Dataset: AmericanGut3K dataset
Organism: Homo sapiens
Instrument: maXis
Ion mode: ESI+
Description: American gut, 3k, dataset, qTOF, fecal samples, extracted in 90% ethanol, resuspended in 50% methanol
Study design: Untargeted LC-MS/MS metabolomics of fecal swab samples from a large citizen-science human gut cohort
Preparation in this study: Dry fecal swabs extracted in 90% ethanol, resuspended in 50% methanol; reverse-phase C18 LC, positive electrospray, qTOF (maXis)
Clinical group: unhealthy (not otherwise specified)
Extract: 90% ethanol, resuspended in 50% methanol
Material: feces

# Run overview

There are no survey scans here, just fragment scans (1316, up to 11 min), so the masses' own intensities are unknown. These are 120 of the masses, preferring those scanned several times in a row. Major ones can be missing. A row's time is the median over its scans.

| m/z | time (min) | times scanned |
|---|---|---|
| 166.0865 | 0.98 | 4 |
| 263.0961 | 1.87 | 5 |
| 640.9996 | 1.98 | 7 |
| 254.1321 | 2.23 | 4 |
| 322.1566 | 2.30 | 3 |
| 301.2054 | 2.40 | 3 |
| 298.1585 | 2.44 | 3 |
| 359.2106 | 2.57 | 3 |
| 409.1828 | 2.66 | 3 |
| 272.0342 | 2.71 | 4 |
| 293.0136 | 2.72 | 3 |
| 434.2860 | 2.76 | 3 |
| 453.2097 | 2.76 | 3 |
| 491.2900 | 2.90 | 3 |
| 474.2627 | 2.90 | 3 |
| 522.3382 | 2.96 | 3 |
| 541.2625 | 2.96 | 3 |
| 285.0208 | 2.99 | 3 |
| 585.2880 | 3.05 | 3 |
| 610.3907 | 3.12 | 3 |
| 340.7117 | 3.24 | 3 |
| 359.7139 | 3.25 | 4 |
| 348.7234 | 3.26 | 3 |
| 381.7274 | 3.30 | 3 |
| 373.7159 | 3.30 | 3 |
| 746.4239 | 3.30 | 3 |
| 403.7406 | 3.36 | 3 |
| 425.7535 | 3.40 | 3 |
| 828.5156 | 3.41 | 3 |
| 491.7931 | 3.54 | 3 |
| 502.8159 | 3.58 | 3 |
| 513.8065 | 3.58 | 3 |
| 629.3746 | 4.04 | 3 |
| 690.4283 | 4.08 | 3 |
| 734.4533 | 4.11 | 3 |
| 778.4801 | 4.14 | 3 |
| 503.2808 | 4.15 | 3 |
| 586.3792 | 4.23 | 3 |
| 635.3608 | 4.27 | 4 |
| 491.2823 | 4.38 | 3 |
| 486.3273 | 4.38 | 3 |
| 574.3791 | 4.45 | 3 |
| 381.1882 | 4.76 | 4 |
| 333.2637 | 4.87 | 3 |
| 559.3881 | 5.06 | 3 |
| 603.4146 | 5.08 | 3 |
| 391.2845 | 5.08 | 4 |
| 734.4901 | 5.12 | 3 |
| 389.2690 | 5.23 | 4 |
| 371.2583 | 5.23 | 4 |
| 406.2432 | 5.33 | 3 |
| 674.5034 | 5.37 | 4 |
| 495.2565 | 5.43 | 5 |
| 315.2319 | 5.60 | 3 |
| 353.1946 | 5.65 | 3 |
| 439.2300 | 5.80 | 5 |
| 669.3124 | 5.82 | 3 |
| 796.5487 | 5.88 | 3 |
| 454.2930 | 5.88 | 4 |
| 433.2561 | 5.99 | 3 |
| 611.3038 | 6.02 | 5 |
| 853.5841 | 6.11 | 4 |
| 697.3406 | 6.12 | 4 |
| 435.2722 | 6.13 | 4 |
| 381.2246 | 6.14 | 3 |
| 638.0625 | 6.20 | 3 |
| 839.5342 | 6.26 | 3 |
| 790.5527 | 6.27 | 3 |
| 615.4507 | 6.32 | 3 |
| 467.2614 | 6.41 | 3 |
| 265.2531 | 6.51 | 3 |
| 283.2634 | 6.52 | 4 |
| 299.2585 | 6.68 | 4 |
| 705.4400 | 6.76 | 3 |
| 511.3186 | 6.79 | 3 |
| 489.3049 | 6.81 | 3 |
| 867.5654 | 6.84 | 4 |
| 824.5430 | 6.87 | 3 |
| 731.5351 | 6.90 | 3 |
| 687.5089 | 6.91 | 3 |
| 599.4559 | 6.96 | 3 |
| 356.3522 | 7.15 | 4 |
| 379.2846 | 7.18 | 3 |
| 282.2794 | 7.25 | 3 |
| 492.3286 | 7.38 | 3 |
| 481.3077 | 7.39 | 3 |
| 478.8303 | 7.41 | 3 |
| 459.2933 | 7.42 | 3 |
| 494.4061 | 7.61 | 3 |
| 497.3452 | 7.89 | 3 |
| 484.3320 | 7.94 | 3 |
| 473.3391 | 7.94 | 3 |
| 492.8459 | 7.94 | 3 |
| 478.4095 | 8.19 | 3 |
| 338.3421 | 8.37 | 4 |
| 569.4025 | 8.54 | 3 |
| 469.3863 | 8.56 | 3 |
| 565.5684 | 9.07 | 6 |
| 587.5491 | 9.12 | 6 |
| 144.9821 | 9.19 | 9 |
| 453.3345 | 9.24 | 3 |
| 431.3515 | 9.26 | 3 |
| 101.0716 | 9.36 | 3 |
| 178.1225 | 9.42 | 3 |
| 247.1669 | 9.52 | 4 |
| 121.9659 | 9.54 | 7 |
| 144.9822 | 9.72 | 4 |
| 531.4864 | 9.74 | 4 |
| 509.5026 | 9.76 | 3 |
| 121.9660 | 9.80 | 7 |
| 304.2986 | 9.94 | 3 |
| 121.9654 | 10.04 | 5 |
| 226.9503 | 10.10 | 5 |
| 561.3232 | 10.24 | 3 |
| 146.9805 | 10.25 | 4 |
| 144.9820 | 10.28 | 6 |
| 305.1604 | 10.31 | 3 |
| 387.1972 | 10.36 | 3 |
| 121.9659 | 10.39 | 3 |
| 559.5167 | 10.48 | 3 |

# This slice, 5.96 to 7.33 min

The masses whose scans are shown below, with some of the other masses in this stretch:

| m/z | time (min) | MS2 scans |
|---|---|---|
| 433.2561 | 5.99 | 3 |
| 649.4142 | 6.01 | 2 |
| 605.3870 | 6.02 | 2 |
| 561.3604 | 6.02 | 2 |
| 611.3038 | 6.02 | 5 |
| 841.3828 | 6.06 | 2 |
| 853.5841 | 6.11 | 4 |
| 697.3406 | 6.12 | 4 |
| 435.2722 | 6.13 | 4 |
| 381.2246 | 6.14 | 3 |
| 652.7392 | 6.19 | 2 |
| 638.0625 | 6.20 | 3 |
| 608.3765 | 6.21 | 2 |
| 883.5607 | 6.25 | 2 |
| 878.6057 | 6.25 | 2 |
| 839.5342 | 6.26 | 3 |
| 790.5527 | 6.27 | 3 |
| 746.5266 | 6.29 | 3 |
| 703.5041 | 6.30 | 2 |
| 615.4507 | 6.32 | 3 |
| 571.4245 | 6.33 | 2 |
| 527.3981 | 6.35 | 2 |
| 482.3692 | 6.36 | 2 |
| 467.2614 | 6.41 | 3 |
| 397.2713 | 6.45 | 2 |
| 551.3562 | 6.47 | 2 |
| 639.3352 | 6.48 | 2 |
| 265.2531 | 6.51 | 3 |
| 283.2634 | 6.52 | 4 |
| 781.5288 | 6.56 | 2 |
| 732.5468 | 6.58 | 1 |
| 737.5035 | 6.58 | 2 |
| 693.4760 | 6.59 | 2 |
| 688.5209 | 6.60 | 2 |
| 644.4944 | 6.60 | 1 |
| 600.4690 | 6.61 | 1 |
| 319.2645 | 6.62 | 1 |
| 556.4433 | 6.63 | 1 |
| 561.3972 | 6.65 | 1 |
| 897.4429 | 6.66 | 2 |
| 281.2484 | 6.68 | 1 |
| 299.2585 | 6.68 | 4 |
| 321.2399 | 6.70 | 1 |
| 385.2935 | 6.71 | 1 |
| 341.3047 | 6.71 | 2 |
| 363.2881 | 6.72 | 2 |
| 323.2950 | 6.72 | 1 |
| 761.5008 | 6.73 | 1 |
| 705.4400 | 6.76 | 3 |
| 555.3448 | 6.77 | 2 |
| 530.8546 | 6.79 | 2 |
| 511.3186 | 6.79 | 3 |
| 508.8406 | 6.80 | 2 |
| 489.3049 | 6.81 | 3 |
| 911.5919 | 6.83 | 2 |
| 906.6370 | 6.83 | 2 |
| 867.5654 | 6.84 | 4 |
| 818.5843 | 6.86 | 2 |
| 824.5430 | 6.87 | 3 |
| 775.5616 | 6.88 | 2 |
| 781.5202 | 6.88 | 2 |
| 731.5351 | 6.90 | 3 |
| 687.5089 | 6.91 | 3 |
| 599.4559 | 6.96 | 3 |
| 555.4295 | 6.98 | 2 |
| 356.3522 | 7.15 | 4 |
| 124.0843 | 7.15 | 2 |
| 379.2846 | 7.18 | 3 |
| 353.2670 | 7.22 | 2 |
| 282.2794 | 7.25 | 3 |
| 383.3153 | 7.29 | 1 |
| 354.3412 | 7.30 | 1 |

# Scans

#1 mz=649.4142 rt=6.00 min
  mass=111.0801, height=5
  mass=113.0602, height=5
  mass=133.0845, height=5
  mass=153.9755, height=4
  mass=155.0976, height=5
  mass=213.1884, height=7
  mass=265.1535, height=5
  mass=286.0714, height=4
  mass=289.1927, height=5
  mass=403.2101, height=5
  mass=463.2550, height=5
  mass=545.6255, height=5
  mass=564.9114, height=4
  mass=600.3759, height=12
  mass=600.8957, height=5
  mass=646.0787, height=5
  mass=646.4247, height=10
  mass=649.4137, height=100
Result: Tentative composition C31H62NaO12+. This ion alone may not settle the call.

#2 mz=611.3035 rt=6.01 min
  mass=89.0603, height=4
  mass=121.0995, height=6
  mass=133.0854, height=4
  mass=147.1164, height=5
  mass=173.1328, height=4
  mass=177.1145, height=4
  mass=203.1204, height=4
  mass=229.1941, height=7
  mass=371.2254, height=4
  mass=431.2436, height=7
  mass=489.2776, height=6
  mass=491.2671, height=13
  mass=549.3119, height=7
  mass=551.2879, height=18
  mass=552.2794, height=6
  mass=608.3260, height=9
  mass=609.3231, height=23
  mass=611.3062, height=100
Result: Tentative composition C29H48NaO12+. This scan alone may not settle the call.

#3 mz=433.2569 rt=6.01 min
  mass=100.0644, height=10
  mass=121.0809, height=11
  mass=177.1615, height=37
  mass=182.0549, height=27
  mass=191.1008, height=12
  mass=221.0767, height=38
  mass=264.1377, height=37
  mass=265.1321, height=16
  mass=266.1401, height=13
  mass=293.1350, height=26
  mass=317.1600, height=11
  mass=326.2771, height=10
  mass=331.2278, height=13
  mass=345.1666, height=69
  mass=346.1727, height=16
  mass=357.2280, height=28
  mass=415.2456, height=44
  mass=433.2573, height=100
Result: Neutral losses: H2O to 415.2456. No formula scored well. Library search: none.

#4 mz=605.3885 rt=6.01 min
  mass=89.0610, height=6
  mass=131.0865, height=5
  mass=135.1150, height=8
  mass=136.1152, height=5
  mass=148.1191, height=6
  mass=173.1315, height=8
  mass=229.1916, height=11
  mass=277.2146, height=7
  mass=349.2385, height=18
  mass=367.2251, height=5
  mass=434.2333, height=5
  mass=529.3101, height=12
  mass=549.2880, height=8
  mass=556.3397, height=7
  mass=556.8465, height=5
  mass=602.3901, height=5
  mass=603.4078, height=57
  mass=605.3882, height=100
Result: Tentative composition C29H58NaO11+. This ion alone may not settle the call.

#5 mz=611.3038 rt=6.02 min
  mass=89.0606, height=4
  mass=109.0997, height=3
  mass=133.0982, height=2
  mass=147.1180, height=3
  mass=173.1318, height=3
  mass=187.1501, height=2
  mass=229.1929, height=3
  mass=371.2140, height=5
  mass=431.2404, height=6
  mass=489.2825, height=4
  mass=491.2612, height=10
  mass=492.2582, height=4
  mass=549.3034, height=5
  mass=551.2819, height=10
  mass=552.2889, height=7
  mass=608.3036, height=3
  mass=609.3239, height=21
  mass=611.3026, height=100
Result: Tentative composition C29H48NaO12+. This scan alone may not settle the call. (p = 0.88).
Assigned peaks:
- 611.3026: precursor
- 551.2819: C27H44NaO10+ (C2H4O2 lost)
- 549.3034: C28H46NaO9+ (CH2O3 lost)
- 492.2582: C23H40O11+•
- 431.2404: C23H36NaO6+
- 173.1318: C13H17+

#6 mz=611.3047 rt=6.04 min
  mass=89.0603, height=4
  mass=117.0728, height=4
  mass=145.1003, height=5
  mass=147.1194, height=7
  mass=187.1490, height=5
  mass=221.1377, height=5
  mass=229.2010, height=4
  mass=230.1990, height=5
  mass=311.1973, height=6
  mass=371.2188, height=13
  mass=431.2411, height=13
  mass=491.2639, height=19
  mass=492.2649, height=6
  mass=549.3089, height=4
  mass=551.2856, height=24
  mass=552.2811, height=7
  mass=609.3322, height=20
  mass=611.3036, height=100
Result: Tentative composition C29H48NaO12+. This scan alone may not settle the call. (p = 0.79).
Assigned peaks:
- 611.3036: precursor
- 551.2856: C29H43O10+
- 491.2639: C27H39O8+
- 431.2411: C23H36NaO6+
- 371.2188: C21H32NaO4+
- 311.1973: C19H28NaO2+
- 221.1377: C10H21O5+
- 145.1003: C11H13+
- 89.0603: C4H9O2+

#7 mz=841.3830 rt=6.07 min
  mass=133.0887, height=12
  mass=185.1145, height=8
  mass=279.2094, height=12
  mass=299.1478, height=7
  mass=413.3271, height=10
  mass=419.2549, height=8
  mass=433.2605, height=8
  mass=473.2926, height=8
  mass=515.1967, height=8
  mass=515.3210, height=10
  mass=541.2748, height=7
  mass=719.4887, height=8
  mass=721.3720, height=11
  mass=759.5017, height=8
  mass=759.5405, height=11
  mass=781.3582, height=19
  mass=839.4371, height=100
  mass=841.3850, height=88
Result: Tentative composition C41H54N8NaO10+. This scan alone may not settle the call.

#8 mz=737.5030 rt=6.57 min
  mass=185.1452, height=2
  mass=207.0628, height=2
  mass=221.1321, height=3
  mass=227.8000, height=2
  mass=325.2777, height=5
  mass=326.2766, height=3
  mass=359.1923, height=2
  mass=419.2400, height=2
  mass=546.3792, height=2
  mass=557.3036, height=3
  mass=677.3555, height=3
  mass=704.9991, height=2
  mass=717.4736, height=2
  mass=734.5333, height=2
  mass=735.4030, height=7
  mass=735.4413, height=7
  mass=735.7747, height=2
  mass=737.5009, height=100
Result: Tentative composition C36H74NaO13+. This ion alone may not settle the call.

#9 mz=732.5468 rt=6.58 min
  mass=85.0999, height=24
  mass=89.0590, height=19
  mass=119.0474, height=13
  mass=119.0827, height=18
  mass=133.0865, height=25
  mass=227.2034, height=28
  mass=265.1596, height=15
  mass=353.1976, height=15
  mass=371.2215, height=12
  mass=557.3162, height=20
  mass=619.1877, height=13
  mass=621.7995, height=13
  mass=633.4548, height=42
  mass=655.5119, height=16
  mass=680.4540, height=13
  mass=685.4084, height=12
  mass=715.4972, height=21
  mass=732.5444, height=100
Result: Tentative composition C36H78NO13+.

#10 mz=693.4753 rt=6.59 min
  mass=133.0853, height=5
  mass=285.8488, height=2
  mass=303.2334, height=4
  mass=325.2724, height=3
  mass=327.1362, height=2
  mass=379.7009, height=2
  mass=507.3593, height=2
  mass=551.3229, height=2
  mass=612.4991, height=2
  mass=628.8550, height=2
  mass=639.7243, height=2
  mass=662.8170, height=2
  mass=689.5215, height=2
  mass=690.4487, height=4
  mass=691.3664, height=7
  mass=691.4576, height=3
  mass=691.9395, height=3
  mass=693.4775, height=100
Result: Tentative composition C36H69O12+. This scan alone may not settle the call.

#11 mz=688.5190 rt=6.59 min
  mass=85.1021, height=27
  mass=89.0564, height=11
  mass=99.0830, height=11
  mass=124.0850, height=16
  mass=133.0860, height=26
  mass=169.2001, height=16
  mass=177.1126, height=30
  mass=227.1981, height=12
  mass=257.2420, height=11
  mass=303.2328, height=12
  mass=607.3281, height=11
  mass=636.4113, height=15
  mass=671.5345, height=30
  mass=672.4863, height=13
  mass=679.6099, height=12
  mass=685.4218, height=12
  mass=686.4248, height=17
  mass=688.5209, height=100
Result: Tentative composition C34H74NO12+.

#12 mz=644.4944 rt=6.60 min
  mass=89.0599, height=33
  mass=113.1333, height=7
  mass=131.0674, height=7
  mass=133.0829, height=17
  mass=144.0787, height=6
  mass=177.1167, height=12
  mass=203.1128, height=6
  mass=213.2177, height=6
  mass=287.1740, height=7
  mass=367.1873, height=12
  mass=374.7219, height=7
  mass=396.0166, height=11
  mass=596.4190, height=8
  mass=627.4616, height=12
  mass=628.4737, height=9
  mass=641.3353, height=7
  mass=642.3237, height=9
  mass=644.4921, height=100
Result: Tentatively CCCCCCCCCCCCOCCOCCOCCOCCOCCOCCOCCOCCOCCOCCO or a related isomer (C32H66O11, [M+NH4]+).

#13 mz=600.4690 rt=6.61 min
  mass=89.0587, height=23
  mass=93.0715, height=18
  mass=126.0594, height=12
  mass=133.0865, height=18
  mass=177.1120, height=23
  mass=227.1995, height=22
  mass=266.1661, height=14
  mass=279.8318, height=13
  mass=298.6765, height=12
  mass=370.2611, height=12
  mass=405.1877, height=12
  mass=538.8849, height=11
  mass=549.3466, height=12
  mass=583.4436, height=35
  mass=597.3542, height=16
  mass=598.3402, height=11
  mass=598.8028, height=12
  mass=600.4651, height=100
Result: Tentatively Polidocanol, CCCCCCCCCCCCOCCOCCOCCOCCOCCOCCOCCOCCOCCO or a related isomer (C30H62O10, [M+NH4]+).

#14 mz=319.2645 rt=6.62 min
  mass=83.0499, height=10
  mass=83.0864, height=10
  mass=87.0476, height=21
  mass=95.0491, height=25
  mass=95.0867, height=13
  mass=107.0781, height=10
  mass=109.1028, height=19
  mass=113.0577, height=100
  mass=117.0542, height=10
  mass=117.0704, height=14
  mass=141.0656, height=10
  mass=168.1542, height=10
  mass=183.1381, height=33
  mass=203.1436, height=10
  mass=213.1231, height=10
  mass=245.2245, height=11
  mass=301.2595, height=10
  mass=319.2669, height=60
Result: Low-mass fragments fit 117.0704 C9H9+, 117.0542 C5H9O3+, 83.0499 C5H7O+. No formula scored well. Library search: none.

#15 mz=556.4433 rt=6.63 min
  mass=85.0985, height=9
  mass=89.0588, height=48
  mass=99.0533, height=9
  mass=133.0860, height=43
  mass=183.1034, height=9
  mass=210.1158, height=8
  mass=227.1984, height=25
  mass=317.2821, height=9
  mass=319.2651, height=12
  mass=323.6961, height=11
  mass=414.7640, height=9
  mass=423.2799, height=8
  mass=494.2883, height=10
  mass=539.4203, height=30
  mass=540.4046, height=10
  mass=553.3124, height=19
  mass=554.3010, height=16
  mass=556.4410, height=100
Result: Ion C28H62NO9+, likely [M+NH4]+ of C28H58O9; structure open.

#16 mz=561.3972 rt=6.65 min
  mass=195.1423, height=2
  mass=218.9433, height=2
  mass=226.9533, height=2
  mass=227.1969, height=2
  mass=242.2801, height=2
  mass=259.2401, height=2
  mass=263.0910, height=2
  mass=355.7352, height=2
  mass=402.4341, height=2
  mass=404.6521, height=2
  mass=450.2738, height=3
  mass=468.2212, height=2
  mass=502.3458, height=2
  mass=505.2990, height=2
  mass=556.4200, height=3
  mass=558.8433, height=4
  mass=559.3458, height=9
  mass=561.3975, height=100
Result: Comes out with scan 15, and together they fit one molecule, C28H58O9, as [M+NH4]+ there and [M+Na]+ here. That would make the ion C28H58NaO9+.

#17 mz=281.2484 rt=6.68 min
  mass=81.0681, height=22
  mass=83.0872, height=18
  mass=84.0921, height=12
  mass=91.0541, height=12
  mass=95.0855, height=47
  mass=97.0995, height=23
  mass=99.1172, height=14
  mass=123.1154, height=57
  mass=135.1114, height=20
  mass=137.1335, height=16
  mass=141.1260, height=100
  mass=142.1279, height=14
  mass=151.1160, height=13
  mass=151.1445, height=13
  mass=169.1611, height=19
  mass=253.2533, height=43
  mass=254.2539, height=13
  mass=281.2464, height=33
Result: The ion is C18H33O2+. This scan alone may not settle the call.

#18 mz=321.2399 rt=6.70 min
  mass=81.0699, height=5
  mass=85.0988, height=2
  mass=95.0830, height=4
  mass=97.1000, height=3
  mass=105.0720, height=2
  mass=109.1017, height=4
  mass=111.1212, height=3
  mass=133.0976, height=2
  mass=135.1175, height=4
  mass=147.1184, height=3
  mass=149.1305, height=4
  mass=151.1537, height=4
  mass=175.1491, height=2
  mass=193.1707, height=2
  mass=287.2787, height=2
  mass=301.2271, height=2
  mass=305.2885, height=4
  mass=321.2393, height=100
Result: Tentative composition C18H34NaO3+.

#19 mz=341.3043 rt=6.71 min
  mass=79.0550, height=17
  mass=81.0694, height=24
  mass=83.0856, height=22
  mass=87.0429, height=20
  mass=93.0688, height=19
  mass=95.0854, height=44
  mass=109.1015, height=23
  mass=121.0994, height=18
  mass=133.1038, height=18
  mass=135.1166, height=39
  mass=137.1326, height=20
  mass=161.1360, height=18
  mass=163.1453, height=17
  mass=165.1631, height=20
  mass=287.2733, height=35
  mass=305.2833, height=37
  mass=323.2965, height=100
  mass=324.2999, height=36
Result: The ion is C21H41O3+. This scan alone may not settle the call. (p = 0.97).
Assigned peaks:
- 305.2833: C21H37O+ (2 H2O lost)
- 287.2733: C21H35+ (3 H2O lost)
- 165.1631: C12H21+
- 137.1326: C10H17+
- 135.1166: C10H15+
- 109.1015: C8H13+
- 95.0854: C7H11+
- 93.0688: C7H9+
- 87.0429: C4H7O2+
- 83.0856: C6H11+
- 81.0694: C6H9+
- 79.0550: C6H7+

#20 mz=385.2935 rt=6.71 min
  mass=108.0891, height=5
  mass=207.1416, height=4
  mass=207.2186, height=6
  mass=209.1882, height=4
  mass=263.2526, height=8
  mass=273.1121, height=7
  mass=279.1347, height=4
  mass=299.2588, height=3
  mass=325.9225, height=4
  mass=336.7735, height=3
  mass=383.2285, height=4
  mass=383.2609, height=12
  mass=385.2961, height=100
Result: Tentative composition C22H41O5+. This scan alone may not settle the call.

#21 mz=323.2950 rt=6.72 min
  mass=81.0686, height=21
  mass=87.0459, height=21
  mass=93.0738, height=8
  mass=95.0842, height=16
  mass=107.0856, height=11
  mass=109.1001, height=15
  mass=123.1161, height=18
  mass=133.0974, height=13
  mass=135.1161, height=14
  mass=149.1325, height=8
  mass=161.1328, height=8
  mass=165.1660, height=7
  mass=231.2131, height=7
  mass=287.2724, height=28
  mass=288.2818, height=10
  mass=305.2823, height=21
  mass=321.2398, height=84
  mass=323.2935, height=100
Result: The ion is C21H39O2+. This scan alone may not settle the call.

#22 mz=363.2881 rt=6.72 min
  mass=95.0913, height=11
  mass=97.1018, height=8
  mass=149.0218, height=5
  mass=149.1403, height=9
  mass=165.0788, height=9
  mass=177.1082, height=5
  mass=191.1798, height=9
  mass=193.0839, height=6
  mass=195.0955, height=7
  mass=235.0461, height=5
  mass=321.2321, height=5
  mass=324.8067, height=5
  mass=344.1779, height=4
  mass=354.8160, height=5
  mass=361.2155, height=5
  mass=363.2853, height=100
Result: Tentative composition C21H40NaO3+. This ion alone may not settle the call.

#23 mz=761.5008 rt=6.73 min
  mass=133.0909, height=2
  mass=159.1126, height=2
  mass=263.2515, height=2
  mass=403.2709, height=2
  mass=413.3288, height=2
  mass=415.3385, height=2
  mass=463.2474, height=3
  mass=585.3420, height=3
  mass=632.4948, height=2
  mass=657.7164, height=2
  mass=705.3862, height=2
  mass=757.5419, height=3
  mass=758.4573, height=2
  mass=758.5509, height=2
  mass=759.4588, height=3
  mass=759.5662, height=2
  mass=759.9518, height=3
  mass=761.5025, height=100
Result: Tentative composition C40H73O13+. This scan alone may not settle the call.

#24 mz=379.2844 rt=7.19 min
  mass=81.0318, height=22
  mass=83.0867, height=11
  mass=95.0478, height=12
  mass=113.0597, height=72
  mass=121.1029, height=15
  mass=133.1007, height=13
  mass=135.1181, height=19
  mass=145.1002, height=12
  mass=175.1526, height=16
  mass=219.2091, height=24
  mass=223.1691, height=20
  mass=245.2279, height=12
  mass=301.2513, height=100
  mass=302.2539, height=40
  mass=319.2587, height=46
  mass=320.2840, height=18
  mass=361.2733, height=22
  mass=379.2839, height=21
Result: The ion is C23H39O4+. This scan alone may not settle the call.

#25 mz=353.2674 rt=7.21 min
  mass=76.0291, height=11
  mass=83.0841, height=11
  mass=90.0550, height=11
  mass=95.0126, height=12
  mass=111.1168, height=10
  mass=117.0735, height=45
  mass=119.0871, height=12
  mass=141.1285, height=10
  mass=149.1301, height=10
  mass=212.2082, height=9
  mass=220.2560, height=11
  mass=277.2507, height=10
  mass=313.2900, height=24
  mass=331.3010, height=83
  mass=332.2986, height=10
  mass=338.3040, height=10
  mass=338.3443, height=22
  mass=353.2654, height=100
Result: Tentative composition C19H38NaO4+. This ion alone may not settle the call. Much of the strong signal is not assigned to this ion.

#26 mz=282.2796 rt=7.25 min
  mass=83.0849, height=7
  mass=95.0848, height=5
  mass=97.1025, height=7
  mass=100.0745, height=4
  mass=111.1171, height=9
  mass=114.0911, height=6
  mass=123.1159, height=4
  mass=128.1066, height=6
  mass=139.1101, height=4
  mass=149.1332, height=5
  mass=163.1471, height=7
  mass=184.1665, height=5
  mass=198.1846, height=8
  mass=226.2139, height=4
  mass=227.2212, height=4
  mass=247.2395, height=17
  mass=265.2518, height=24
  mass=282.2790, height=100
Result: The ion is C18H36NO+. This scan alone may not settle the call. (p = 0.98).
Assigned peaks:
- 282.2790: precursor
- 265.2518: C18H33O+ (NH3 lost)
- 198.1846: C12H24NO+ (C6H12 lost)
- 149.1332: C11H17+
- 128.1066: C7H14NO+
- 123.1159: C9H15+
- 114.0911: C6H12NO+
- 111.1171: C8H15+
- 100.0745: C5H10NO+
- 95.0848: C7H11+
- 83.0849: C6H11+

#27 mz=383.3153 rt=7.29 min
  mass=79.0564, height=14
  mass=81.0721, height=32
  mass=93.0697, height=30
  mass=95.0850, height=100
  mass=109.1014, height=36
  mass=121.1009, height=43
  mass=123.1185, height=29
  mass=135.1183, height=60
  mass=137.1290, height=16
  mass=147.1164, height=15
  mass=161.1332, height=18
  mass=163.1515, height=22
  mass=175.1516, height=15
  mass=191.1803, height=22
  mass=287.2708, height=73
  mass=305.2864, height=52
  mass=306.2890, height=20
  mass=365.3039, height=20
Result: The ion is C23H43O4+. This scan alone may not settle the call.

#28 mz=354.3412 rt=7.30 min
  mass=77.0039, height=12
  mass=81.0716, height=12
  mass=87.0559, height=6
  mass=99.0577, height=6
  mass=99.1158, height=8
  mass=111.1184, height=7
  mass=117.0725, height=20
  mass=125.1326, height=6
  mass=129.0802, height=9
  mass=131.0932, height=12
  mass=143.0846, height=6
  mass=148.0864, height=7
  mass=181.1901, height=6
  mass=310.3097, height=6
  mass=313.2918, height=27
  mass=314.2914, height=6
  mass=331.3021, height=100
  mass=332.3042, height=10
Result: Low-mass fragments fit 143.0846 C11H11+, 125.1326 C9H17+, 99.1158 C7H15+, 87.0559 C3H7N2O+. No formula scored well. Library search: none.

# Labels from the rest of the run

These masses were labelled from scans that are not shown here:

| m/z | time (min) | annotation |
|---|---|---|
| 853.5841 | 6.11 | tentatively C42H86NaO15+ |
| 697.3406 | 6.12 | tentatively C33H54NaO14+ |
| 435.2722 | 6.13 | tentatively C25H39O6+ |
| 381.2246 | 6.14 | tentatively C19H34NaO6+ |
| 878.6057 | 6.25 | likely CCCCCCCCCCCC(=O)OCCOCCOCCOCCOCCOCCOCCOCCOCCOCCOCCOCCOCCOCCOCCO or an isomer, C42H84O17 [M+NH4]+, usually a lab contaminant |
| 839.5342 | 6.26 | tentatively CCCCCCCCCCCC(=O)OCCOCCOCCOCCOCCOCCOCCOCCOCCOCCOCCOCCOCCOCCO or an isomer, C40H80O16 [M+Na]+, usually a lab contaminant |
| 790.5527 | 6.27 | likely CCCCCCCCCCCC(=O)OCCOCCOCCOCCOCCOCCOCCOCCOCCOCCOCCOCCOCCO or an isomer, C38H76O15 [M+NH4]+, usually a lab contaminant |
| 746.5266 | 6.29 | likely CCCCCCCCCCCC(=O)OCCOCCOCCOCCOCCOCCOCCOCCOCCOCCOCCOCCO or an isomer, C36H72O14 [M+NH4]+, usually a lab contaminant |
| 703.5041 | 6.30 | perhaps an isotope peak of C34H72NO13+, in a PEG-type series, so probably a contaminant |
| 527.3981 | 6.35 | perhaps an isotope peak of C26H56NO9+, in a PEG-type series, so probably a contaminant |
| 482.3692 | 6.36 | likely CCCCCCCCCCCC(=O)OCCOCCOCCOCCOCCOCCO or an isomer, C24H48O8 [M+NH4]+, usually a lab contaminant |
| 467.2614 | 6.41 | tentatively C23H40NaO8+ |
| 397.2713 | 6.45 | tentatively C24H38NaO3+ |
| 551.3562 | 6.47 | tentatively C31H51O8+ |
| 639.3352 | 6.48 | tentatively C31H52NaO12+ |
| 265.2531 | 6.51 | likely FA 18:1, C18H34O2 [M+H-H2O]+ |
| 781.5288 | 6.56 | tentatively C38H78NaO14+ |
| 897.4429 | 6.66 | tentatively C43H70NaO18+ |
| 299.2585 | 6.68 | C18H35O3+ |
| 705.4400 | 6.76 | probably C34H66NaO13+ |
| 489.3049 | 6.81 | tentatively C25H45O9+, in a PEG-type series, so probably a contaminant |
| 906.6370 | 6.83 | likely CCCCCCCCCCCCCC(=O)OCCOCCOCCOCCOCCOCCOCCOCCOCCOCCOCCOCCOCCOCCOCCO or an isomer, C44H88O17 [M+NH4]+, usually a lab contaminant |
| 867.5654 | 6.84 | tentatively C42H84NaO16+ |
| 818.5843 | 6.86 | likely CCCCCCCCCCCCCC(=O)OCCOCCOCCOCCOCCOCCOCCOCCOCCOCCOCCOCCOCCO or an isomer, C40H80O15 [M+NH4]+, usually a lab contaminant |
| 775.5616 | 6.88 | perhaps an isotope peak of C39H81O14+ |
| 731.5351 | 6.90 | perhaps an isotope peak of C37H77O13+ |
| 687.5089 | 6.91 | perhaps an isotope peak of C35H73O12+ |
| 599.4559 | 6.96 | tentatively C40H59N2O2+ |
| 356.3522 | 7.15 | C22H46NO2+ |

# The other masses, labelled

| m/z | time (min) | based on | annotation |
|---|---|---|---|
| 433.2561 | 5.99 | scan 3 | not assigned |
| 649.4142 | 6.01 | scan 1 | tentatively C31H62NaO12+ |
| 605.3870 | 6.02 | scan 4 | tentatively C29H58NaO11+ |
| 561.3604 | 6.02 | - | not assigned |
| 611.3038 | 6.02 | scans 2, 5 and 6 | tentatively C29H48NaO12+ |
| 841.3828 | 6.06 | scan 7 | tentatively C41H54N8NaO10+ |
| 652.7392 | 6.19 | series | probably a PEG-type polymer or detergent, one of a series with steps of C2H4O |
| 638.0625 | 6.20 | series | probably a PEG-type polymer or detergent, one of a series with steps of C2H4O |
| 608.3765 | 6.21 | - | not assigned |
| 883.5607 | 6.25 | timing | probably [M+Na]+ of the molecule that gives 878.6057 (C42H84O17), usually a lab contaminant |
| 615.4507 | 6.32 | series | probably a PEG-type polymer or detergent, one of a series with steps of C2H4O |
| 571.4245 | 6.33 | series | probably a PEG-type polymer or detergent, one of a series with steps of C2H4O |
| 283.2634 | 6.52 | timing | probably [M+H]+ of the molecule that gives 265.2531 (likely FA 18:1) |
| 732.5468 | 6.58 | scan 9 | tentatively C36H78NO13+ |
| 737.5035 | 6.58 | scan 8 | tentatively C36H74NaO13+ |
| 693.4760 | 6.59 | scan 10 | tentatively C36H69O12+ |
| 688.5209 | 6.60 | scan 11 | tentatively C34H74NO12+ |
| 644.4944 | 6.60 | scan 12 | tentatively CCCCCCCCCCCCOCCOCCOCCOCCOCCOCCOCCOCCOCCOCCO or an isomer, C32H66O11 [M+NH4]+, usually a lab contaminant |
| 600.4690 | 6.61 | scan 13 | tentatively Polidocanol or an isomer, C30H62O10 [M+NH4]+, usually a lab contaminant |
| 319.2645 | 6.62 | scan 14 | not assigned |
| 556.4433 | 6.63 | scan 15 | probably C28H58O9 [M+NH4]+ |
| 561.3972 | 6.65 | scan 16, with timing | probably [M+Na]+ of the molecule that gives 556.4433 (C28H58O9) |
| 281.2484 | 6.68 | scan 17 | probably C18H33O2+ |
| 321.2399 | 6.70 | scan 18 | tentatively C18H34NaO3+ |
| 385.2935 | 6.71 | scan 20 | tentatively C22H41O5+ |
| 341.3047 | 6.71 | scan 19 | probably C21H41O3+ |
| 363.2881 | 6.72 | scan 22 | tentatively C21H40NaO3+ |
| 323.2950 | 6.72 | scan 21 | probably C21H39O2+ |
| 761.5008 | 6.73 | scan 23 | tentatively C40H73O13+ |
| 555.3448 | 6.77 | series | probably a PEG-type polymer or detergent, one of a series with steps of C2H4O |
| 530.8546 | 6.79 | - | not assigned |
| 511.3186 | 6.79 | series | probably a PEG-type polymer or detergent, one of a series with steps of C2H4O |
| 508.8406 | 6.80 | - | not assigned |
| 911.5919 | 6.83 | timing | probably [M+Na]+ of the molecule that gives 906.6370 (C44H88O17), usually a lab contaminant |
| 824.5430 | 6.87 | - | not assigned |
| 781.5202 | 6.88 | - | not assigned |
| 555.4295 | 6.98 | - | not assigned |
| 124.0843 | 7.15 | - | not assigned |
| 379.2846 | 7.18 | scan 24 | probably C23H39O4+ |
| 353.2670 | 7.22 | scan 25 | tentatively C19H38NaO4+ (the spectrum may be mixed) |
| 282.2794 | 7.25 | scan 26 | probably C18H36NO+ |
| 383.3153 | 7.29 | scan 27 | probably C23H43O4+ |
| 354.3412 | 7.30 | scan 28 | not assigned |

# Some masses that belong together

- At 6.25 min, 2 masses probably come from one molecule, likely CCCCCCCCCCCC(=O)OCCOCCOCCOCCOCCOCCOCCOCCOCCOCCOCCOCCOCCOCCOCCO or an isomer (C42H84O17), usually a lab contaminant: 878.6057 [M+NH4]+ and 883.5607 [M+Na]+.
- At 6.51 min, 2 masses probably come from one molecule, likely FA 18:1 (C18H34O2): 265.2531 [M+H-H2O]+ and 283.2634 [M+H]+.
- At 6.63 min, 2 masses probably come from one molecule, C28H58O9: 556.4433 [M+NH4]+ and 561.3972 [M+Na]+.
- At 6.83 min, 2 masses probably come from one molecule, likely CCCCCCCCCCCCCC(=O)OCCOCCOCCOCCOCCOCCOCCOCCOCCOCCOCCOCCOCCOCCOCCO or an isomer (C44H88O17), usually a lab contaminant: 906.6370 [M+NH4]+ and 911.5919 [M+Na]+.